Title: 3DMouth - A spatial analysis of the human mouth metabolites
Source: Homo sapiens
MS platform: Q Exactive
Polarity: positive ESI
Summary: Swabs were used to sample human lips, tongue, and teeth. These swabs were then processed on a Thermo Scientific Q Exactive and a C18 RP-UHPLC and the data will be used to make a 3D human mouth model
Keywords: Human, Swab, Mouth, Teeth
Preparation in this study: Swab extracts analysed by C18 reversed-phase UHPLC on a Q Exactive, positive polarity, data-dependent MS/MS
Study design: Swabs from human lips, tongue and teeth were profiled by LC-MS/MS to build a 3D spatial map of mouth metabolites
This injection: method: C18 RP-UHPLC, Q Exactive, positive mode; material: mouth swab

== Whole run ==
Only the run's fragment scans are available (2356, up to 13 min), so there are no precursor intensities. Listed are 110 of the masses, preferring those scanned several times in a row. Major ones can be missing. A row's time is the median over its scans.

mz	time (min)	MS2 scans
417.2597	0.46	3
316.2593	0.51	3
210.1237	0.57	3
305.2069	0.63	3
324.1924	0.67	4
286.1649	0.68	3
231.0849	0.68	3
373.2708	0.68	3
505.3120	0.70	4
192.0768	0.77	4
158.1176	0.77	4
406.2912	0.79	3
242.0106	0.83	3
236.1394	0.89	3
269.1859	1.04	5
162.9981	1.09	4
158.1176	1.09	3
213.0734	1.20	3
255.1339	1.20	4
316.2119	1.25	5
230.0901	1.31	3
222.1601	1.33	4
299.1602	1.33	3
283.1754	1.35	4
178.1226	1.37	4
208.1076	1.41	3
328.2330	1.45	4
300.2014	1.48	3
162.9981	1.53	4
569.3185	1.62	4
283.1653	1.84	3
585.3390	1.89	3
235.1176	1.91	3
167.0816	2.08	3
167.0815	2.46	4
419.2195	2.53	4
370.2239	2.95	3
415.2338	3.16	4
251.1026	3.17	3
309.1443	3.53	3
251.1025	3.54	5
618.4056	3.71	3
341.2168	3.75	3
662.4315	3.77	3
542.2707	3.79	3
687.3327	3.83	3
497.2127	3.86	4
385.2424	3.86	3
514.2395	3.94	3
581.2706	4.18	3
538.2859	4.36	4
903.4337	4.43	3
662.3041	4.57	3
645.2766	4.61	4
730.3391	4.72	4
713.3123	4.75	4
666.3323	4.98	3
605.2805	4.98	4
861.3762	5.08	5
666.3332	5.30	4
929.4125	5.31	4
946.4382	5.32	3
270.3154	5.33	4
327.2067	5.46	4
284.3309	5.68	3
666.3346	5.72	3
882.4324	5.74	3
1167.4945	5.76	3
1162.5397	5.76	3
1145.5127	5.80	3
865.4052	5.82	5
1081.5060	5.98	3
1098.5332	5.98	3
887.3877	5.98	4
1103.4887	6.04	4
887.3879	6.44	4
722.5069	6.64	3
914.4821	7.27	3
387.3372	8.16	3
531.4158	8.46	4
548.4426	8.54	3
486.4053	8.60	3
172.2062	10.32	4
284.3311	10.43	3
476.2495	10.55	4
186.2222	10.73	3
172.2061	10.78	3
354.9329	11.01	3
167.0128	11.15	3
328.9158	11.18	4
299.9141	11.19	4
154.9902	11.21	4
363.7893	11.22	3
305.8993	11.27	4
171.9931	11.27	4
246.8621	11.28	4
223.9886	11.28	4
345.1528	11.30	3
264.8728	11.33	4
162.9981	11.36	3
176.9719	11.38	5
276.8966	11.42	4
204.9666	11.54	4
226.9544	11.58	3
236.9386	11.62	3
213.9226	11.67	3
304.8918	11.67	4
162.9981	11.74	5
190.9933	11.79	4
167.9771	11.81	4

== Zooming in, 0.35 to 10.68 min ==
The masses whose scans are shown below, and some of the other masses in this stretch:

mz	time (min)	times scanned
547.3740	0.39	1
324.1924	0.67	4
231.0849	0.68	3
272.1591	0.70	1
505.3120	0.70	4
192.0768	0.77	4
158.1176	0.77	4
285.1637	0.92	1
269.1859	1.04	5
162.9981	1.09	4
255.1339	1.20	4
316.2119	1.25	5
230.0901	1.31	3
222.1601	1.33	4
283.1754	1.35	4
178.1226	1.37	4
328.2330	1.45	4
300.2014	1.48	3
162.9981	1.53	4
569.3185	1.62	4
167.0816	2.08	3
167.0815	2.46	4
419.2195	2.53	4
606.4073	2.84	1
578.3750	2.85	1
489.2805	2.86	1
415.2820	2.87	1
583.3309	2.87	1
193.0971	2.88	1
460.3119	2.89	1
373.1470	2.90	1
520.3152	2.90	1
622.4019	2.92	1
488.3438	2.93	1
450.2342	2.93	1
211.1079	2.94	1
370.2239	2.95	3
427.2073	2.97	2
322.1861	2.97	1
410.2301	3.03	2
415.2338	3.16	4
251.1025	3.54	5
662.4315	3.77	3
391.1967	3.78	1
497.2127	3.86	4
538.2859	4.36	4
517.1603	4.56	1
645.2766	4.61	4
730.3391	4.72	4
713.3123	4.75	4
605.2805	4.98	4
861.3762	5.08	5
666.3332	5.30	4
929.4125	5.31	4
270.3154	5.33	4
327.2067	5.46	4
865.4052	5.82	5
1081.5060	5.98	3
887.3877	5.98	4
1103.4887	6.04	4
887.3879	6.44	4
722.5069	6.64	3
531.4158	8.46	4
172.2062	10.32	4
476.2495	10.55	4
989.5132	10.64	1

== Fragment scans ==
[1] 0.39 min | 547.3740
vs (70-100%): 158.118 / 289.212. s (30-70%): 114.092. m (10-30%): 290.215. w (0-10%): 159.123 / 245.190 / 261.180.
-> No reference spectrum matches. Formula candidates: C31H51N2O6+, score 0.24.

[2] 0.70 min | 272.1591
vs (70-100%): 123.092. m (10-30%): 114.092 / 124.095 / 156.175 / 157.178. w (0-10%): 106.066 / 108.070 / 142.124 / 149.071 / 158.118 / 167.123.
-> Tentative composition C15H19N4O+. The selected precursor is its M+1 isotope peak.

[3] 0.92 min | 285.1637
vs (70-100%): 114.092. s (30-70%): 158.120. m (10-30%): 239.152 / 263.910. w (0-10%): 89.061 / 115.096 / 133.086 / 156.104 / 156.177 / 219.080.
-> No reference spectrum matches. Formula candidates: C14H25N2O2S+, score 0.14. By mass alone: 158.120 C8H16NO2+, 156.177 C10H22N+, 89.061 C4H9O2+.

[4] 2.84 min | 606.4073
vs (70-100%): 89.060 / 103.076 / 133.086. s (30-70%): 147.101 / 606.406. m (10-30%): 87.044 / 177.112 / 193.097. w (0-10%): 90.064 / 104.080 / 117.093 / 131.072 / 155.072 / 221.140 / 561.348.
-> C27H60NO13+; most likely C27H56O13 as [M+NH4]+. No structure assigned. Likely class: Organooxygen compounds.
Possible structures for C27H56O13 [M+NH4]+ (probability): CCOCCOCCOCCOCCOCCOCCOCCOCCOCCOCCOCCOCCOC: 40% | CCCOCCOCCOCCOCCOCCOCCOCCOCCOCCOCCOCCOCCO: 6% | other: 54%
Fragment ions: 606.406 C27H60NO13+ (precursor) | 561.348 C25H53O13+ (loss of C2H7N) | 177.112 C8H17O4+ | 147.101 C7H15O3+ | 133.086 C6H13O3+ | 131.072 C6H11O3+ | 117.093 C6H13O2+ | 103.076 C5H11O2+ | 89.060 C4H9O2+ | 87.044 C4H7O2+

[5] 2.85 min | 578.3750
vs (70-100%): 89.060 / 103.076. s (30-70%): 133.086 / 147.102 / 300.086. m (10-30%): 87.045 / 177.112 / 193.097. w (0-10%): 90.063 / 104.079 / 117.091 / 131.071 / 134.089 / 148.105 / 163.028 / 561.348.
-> Tentatively COCCOCCOCCOCCOCCOCCOCCOCCOCCOCCOCCOCCO (C25H52O13, [M+NH4]+). Likely class: Organooxygen compounds.
Possible structures for C25H52O13 [M+NH4]+ (probability): COCCOCCOCCOCCOCCOCCOCCOCCOCCOCCOCCOCCO: 70% | other: 30%
Fragment ions: 561.348 C25H53O13+ (loss of NH3) | 177.112 C8H17O4+ | 147.102 C7H15O3+ | 133.086 C6H13O3+ | 117.091 C6H13O2+ | 103.076 C5H11O2+ | 89.060 C4H9O2+ | 87.045 C4H7O2+

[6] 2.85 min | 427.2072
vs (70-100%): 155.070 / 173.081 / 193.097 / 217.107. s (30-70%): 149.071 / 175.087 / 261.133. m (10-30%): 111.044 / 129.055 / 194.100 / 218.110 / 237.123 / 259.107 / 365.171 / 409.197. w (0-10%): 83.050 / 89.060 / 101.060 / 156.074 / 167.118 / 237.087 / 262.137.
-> C20H31N2O8+; most likely C20H30N2O8 as [M+H]+. No structure assigned.
Fragment ions: 409.197 C20H29N2O7+ (loss of H2O) | 365.171 C18H25N2O6+ (loss of C2H6O2) | 261.133 C12H21O6+ | 237.123 C12H17N2O3+ | 237.087 C11H13N2O4+ | 217.107 C10H17O5+ | 193.097 C10H13N2O2+ | 175.087 C10H11N2O+ | 173.081 C8H13O4+ | 167.118 C9H15N2O+ | 149.071 C8H9N2O+ | 129.055 C6H9O3+ | 111.044 C6H7O2+ | 101.060 C5H9O2+ | 89.060 C4H9O2+ | 83.050 C5H7O+

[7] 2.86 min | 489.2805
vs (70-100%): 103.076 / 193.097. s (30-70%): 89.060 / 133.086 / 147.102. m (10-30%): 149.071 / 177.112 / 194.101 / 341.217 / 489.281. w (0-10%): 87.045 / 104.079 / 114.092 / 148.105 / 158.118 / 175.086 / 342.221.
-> C23H41N2O9+; most likely C23H40N2O9 as [M+H]+. No structure assigned.
Fragment ions: 489.281 C23H41N2O9+ (precursor) | 341.217 C15H33O8+ | 193.097 C10H13N2O2+ | 177.112 C8H17O4+ | 175.086 C10H11N2O+ | 158.118 C8H16NO2+ | 149.071 C8H9N2O+ | 147.102 C7H15O3+ | 133.086 C6H13O3+ | 114.092 C6H12NO+ | 103.076 C5H11O2+ | 89.060 C4H9O2+

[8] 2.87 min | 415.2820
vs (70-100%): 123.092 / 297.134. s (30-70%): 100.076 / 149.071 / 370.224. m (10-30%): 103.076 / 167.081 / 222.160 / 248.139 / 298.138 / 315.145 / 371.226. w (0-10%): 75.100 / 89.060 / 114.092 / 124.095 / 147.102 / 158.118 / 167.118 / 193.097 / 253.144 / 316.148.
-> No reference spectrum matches. Formula candidates: C21H39N2O6+, score 0.08. Losses from the precursor: C2H7N to 370.224. By mass alone: 89.060 C4H9O2+.

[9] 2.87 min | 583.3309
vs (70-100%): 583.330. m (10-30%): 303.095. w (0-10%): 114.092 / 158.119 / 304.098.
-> Comes out with scan 5, and the two masses fit one molecule, C25H52O13, as [M+NH4]+ there and [M+Na]+ here. Tentatively COCCOCCOCCOCCOCCOCCOCCOCCOCCOCCOCCOCCO (C25H52O13, [M+Na]+). Likely class: Organooxygen compounds. This ion alone may not settle the call.
Fragment ions: 583.330 C25H52NaO13+ (precursor) | 303.095 C9H19O11+

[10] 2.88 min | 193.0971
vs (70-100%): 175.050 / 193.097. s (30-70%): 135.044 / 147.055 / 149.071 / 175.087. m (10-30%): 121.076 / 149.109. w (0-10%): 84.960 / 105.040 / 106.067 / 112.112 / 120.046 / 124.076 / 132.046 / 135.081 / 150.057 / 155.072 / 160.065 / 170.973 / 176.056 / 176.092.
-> Tentative composition C10H13N2O2+.
Fragment ions: 193.097 C10H13N2O2+ (precursor) | 175.087 C10H11N2O+ (loss of H2O) | 150.057 C8H8NO2+ (loss of C2H5N) | 149.109 C9H13N2+ (loss of CO2) | 149.071 C8H9N2O+ (loss of C2H4O) | 147.055 C8H7N2O+ (loss of C2H6O) | 135.081 C9H11O+ (loss of CH2N2O) | 135.044 C8H7O2+ (loss of C2H6N2) | 132.046 C8H6NO+ (loss of C2H7NO) | 124.076 C7H10NO+ (loss of C3H3NO) | 121.076 C7H9N2+ (loss of C3H4O2) | 120.046 C7H6NO+ (loss of C3H7NO) | 106.067 C7H8N+ (loss of C3H5NO2)

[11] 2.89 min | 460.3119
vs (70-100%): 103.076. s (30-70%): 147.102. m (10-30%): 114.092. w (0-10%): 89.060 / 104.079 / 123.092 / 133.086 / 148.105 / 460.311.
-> Tentatively COCCOCCOCCOCCOCCOCCOCCOCCOCCOC (C20H42O10, [M+NH4]+). Likely class: Organooxygen compounds.
Possible structures for C20H42O10 [M+NH4]+ (probability): COCCOCCOCCOCCOCCOCCOCCOCCOCCOC: 64% | other: 36%
Fragment ions: 460.311 C20H46NO10+ (precursor) | 147.102 C7H15O3+ | 133.086 C6H13O3+ | 103.076 C5H11O2+ | 89.060 C4H9O2+

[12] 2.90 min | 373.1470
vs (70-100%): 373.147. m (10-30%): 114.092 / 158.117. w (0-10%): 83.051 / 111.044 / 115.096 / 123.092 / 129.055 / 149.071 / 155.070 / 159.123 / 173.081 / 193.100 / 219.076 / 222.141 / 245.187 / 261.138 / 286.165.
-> Tentative composition C15H26NaO9+. This ion alone may not settle the call.

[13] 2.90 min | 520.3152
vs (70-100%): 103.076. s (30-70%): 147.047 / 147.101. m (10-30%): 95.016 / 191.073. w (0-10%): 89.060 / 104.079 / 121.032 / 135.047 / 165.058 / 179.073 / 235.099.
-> Tentative composition C22H50NO10S+.
Fragment ions: 191.073 C8H15O3S+ | 179.073 C7H15O3S+ | 165.058 C6H13O3S+ | 147.101 C7H15O3+ | 147.047 C6H11O2S+ | 135.047 C5H11O2S+ | 121.032 C4H9O2S+ | 103.076 C5H11O2+ | 95.016 C2H7O2S+

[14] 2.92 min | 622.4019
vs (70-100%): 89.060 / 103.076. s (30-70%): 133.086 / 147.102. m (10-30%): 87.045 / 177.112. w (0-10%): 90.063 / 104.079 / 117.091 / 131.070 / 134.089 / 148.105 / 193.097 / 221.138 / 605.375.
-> Tentatively COCCOCCOCCOCCOCCOCCOCCOCCOCCOCCOCCOCCOCCO (C27H56O14, [M+NH4]+). Likely class: Organooxygen compounds.
Possible structures for C27H56O14 [M+NH4]+ (probability): COCCOCCOCCOCCOCCOCCOCCOCCOCCOCCOCCOCCOCCO: 65% | other: 35%
Fragment ions: 605.375 C27H57O14+ (loss of NH3) | 177.112 C8H17O4+ | 147.102 C7H15O3+ | 133.086 C6H13O3+ | 117.091 C6H13O2+ | 103.076 C5H11O2+ | 89.060 C4H9O2+ | 87.045 C4H7O2+

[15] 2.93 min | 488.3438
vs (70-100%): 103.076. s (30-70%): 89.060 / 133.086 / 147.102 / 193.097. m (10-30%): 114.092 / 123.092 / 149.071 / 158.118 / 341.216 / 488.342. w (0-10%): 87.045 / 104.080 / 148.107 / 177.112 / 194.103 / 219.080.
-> Composition C22H50NO10+; not identified further. Likely class: Organooxygen compounds. A better scan would help confirm this.
Fragment ions: 488.342 C22H50NO10+ (precursor) | 341.216 C15H33O8+ | 177.112 C8H17O4+ | 158.118 C8H16NO2+ | 147.102 C7H15O3+ | 133.086 C6H13O3+ | 103.076 C5H11O2+ | 89.060 C4H9O2+ | 87.045 C4H7O2+

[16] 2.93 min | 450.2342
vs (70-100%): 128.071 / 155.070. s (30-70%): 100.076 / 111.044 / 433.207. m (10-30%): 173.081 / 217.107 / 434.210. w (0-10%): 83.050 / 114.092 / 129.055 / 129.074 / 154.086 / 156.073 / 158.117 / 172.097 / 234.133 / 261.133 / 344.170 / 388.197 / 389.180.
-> Tentative composition C20H36NO10+.
Fragment ions: 433.207 C20H33O10+ (loss of NH3) | 389.180 C18H29O9+ (loss of C2H7NO) | 344.170 C16H26NO7+ | 261.133 C12H21O6+ | 234.133 C10H20NO5+ | 217.107 C10H17O5+ | 173.081 C8H13O4+ | 172.097 C8H14NO3+ | 158.117 C8H16NO2+ | 154.086 C8H12NO2+ | 129.055 C6H9O3+ | 111.044 C6H7O2+ | 83.050 C5H7O+

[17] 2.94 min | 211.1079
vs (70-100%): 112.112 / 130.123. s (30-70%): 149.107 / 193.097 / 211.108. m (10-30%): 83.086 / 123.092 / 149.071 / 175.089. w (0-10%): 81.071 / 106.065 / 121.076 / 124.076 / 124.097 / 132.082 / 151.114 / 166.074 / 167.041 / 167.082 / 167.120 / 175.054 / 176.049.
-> C10H15N2O3+; most likely C10H14N2O3 as [M+H]+. No structure assigned.
Fragment ions: 211.108 C10H15N2O3+ (precursor) | 193.097 C10H13N2O2+ (loss of H2O) | 175.089 C10H11N2O+ (loss of 2 H2O) | 167.120 C9H15N2O+ (loss of CO2) | 167.082 C8H11N2O2+ (loss of C2H4O) | 149.107 C9H13N2+ (loss of CH2O3) | 149.071 C8H9N2O+ (loss of C2H6O2) | 124.076 C7H10NO+ (loss of C3H5NO2) | 123.092 C7H11N2+ (loss of C3H4O3) | 121.076 C7H9N2+ (loss of C3H6O3) | 112.112 C7H14N+ (loss of C3HNO3) | 106.065 C7H8N+ | 83.086 C6H11+

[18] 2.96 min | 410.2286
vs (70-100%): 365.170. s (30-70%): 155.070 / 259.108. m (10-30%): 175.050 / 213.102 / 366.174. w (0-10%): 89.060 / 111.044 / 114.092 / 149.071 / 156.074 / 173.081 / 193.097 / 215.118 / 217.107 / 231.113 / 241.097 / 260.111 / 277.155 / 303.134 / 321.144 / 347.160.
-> Tentative composition C20H32N3O6+.
Fragment ions: 365.170 C18H25N2O6+ (loss of C2H7N) | 347.160 C18H23N2O5+ | 321.144 C16H21N2O5+ (loss of C4H11NO) | 277.155 C15H21N2O3+ | 231.113 C13H15N2O2+ | 217.107 C10H17O5+ | 215.118 C13H15N2O+ | 213.102 C13H13N2O+ | 193.097 C10H13N2O2+ | 175.050 C9H7N2O2+ | 173.081 C8H13O4+ | 149.071 C8H9N2O+ | 111.044 C6H7O2+ | 89.060 C4H9O2+

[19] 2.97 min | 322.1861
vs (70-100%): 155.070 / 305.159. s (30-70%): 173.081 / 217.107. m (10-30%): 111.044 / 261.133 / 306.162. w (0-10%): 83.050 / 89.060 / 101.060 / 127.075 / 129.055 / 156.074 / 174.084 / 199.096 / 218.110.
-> Tentatively 1,4,7,10,13-pentaoxacyclononadecane-14,19-dione, O=C1CCCCC(=O)OCCOCCOCCOCCO1 (C14H24O7, [M+NH4]+).
Possible structures for C14H24O7 [M+NH4]+ (probability): 1,4,7,10,13-pentaoxacyclononadecane-14,19-dione, O=C1CCCCC(=O)OCCOCCOCCOCCO1: 53% | other: 47%
Fragment ions: 305.159 C14H25O7+ (loss of NH3) | 261.133 C12H21O6+ (loss of C2H7NO) | 217.107 C10H17O5+ | 173.081 C8H13O4+ | 129.055 C6H9O3+ | 111.044 C6H7O2+ | 89.060 C4H9O2+ | 83.050 C5H7O+

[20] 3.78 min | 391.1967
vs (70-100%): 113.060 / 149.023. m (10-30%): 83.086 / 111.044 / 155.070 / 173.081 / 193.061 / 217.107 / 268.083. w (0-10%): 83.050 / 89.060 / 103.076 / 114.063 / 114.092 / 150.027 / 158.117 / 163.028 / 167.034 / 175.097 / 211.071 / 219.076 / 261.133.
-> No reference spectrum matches. Formula: undetermined. By mass alone: 89.060 C4H9O2+, 83.086 C6H11+.

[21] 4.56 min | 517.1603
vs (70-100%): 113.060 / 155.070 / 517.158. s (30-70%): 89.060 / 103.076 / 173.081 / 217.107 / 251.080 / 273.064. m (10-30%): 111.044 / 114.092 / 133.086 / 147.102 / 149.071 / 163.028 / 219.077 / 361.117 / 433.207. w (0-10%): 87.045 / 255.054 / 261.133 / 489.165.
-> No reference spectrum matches. Formula: undetermined. By mass alone: 89.060 C4H9O2+, 87.045 C4H7O2+. Possible markers: 89.060 (polyethylene glycol unit).

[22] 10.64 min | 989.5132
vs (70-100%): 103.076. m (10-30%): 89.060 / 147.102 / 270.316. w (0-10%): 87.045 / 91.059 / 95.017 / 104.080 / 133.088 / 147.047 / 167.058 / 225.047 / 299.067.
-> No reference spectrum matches. Formula: undetermined. By mass alone: 89.060 C4H9O2+, 87.045 C4H7O2+.

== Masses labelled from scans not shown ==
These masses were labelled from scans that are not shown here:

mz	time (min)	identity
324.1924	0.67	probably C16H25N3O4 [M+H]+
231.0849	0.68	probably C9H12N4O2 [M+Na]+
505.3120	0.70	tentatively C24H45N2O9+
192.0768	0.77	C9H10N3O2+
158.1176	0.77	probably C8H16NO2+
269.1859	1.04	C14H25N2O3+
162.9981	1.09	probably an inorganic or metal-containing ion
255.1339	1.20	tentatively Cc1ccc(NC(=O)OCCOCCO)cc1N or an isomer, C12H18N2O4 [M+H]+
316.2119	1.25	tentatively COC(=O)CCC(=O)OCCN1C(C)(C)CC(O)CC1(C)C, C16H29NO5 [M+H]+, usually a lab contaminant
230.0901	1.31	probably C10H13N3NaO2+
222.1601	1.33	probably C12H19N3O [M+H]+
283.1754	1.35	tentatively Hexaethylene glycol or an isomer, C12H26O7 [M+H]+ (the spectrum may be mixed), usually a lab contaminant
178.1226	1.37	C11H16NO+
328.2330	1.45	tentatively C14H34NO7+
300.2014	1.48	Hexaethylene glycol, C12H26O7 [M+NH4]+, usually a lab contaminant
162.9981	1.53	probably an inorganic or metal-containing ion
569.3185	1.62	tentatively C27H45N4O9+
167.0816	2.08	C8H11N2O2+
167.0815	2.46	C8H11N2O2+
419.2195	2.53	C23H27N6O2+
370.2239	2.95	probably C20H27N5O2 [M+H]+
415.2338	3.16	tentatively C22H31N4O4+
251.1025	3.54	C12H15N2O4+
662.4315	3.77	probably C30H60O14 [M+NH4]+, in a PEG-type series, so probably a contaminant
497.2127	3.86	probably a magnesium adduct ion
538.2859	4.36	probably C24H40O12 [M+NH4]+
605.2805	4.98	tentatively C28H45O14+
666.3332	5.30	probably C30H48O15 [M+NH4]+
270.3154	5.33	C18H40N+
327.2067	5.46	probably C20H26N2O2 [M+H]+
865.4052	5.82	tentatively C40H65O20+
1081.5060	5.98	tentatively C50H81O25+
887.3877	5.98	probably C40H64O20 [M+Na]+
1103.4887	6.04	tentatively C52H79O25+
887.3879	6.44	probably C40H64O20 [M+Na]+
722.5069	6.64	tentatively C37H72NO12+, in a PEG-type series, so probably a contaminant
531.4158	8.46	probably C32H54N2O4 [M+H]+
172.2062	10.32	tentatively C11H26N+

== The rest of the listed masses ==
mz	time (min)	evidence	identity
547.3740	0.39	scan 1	unknown
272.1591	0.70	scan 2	perhaps an isotope peak of C15H19N4O+
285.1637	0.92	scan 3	unknown
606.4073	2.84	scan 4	probably C27H56O13 [M+NH4]+
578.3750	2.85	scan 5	tentatively COCCOCCOCCOCCOCCOCCOCCOCCOCCOCCOCCOCCO, C25H52O13 [M+NH4]+, usually a lab contaminant
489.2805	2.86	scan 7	probably C23H40N2O9 [M+H]+
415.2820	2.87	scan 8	unknown
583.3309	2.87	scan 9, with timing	probably [M+Na]+ of the molecule that gives 578.3750 (tentatively COCCOCCOCCOCCOCCOCCOCCOCCOCCOCCOCCOCCO), usually a lab contaminant
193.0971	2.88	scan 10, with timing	probably [M+H-H2O]+ of the molecule that gives 211.1079 (C10H14N2O3)
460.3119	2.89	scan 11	tentatively COCCOCCOCCOCCOCCOCCOCCOCCOCCOC, C20H42O10 [M+NH4]+, usually a lab contaminant
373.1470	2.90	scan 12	tentatively C15H26NaO9+
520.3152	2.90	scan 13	tentatively C22H50NO10S+, in a PEG-type series, so probably a contaminant
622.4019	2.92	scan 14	tentatively COCCOCCOCCOCCOCCOCCOCCOCCOCCOCCOCCOCCOCCO, C27H56O14 [M+NH4]+, usually a lab contaminant
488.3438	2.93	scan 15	probably C22H50NO10+, in a PEG-type series, so probably a contaminant
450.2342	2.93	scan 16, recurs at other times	tentatively C20H36NO10+ (perhaps background, or a peak's tail)
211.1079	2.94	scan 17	probably C10H14N2O3 [M+H]+
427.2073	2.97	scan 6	probably C20H30N2O8 [M+H]+
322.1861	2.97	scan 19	tentatively 1,4,7,10,13-pentaoxacyclononadecane-14,19-dione, C14H24O7 [M+NH4]+, usually a lab contaminant
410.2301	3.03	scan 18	tentatively C20H32N3O6+
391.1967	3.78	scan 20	unknown
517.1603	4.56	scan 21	unknown
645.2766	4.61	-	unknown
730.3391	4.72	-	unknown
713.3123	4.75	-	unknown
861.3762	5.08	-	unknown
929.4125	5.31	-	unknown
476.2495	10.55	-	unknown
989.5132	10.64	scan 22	unknown

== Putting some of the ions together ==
- At 2.85 min, 2 masses probably come from one molecule, tentatively COCCOCCOCCOCCOCCOCCOCCOCCOCCOCCOCCOCCO (C25H52O13), usually a lab contaminant: 578.3750 [M+NH4]+ and 583.3309 [M+Na]+.
- At 2.94 min, 2 masses probably come from one molecule, C10H14N2O3: 211.1079 [M+H]+ and 193.0971 [M+H-H2O]+.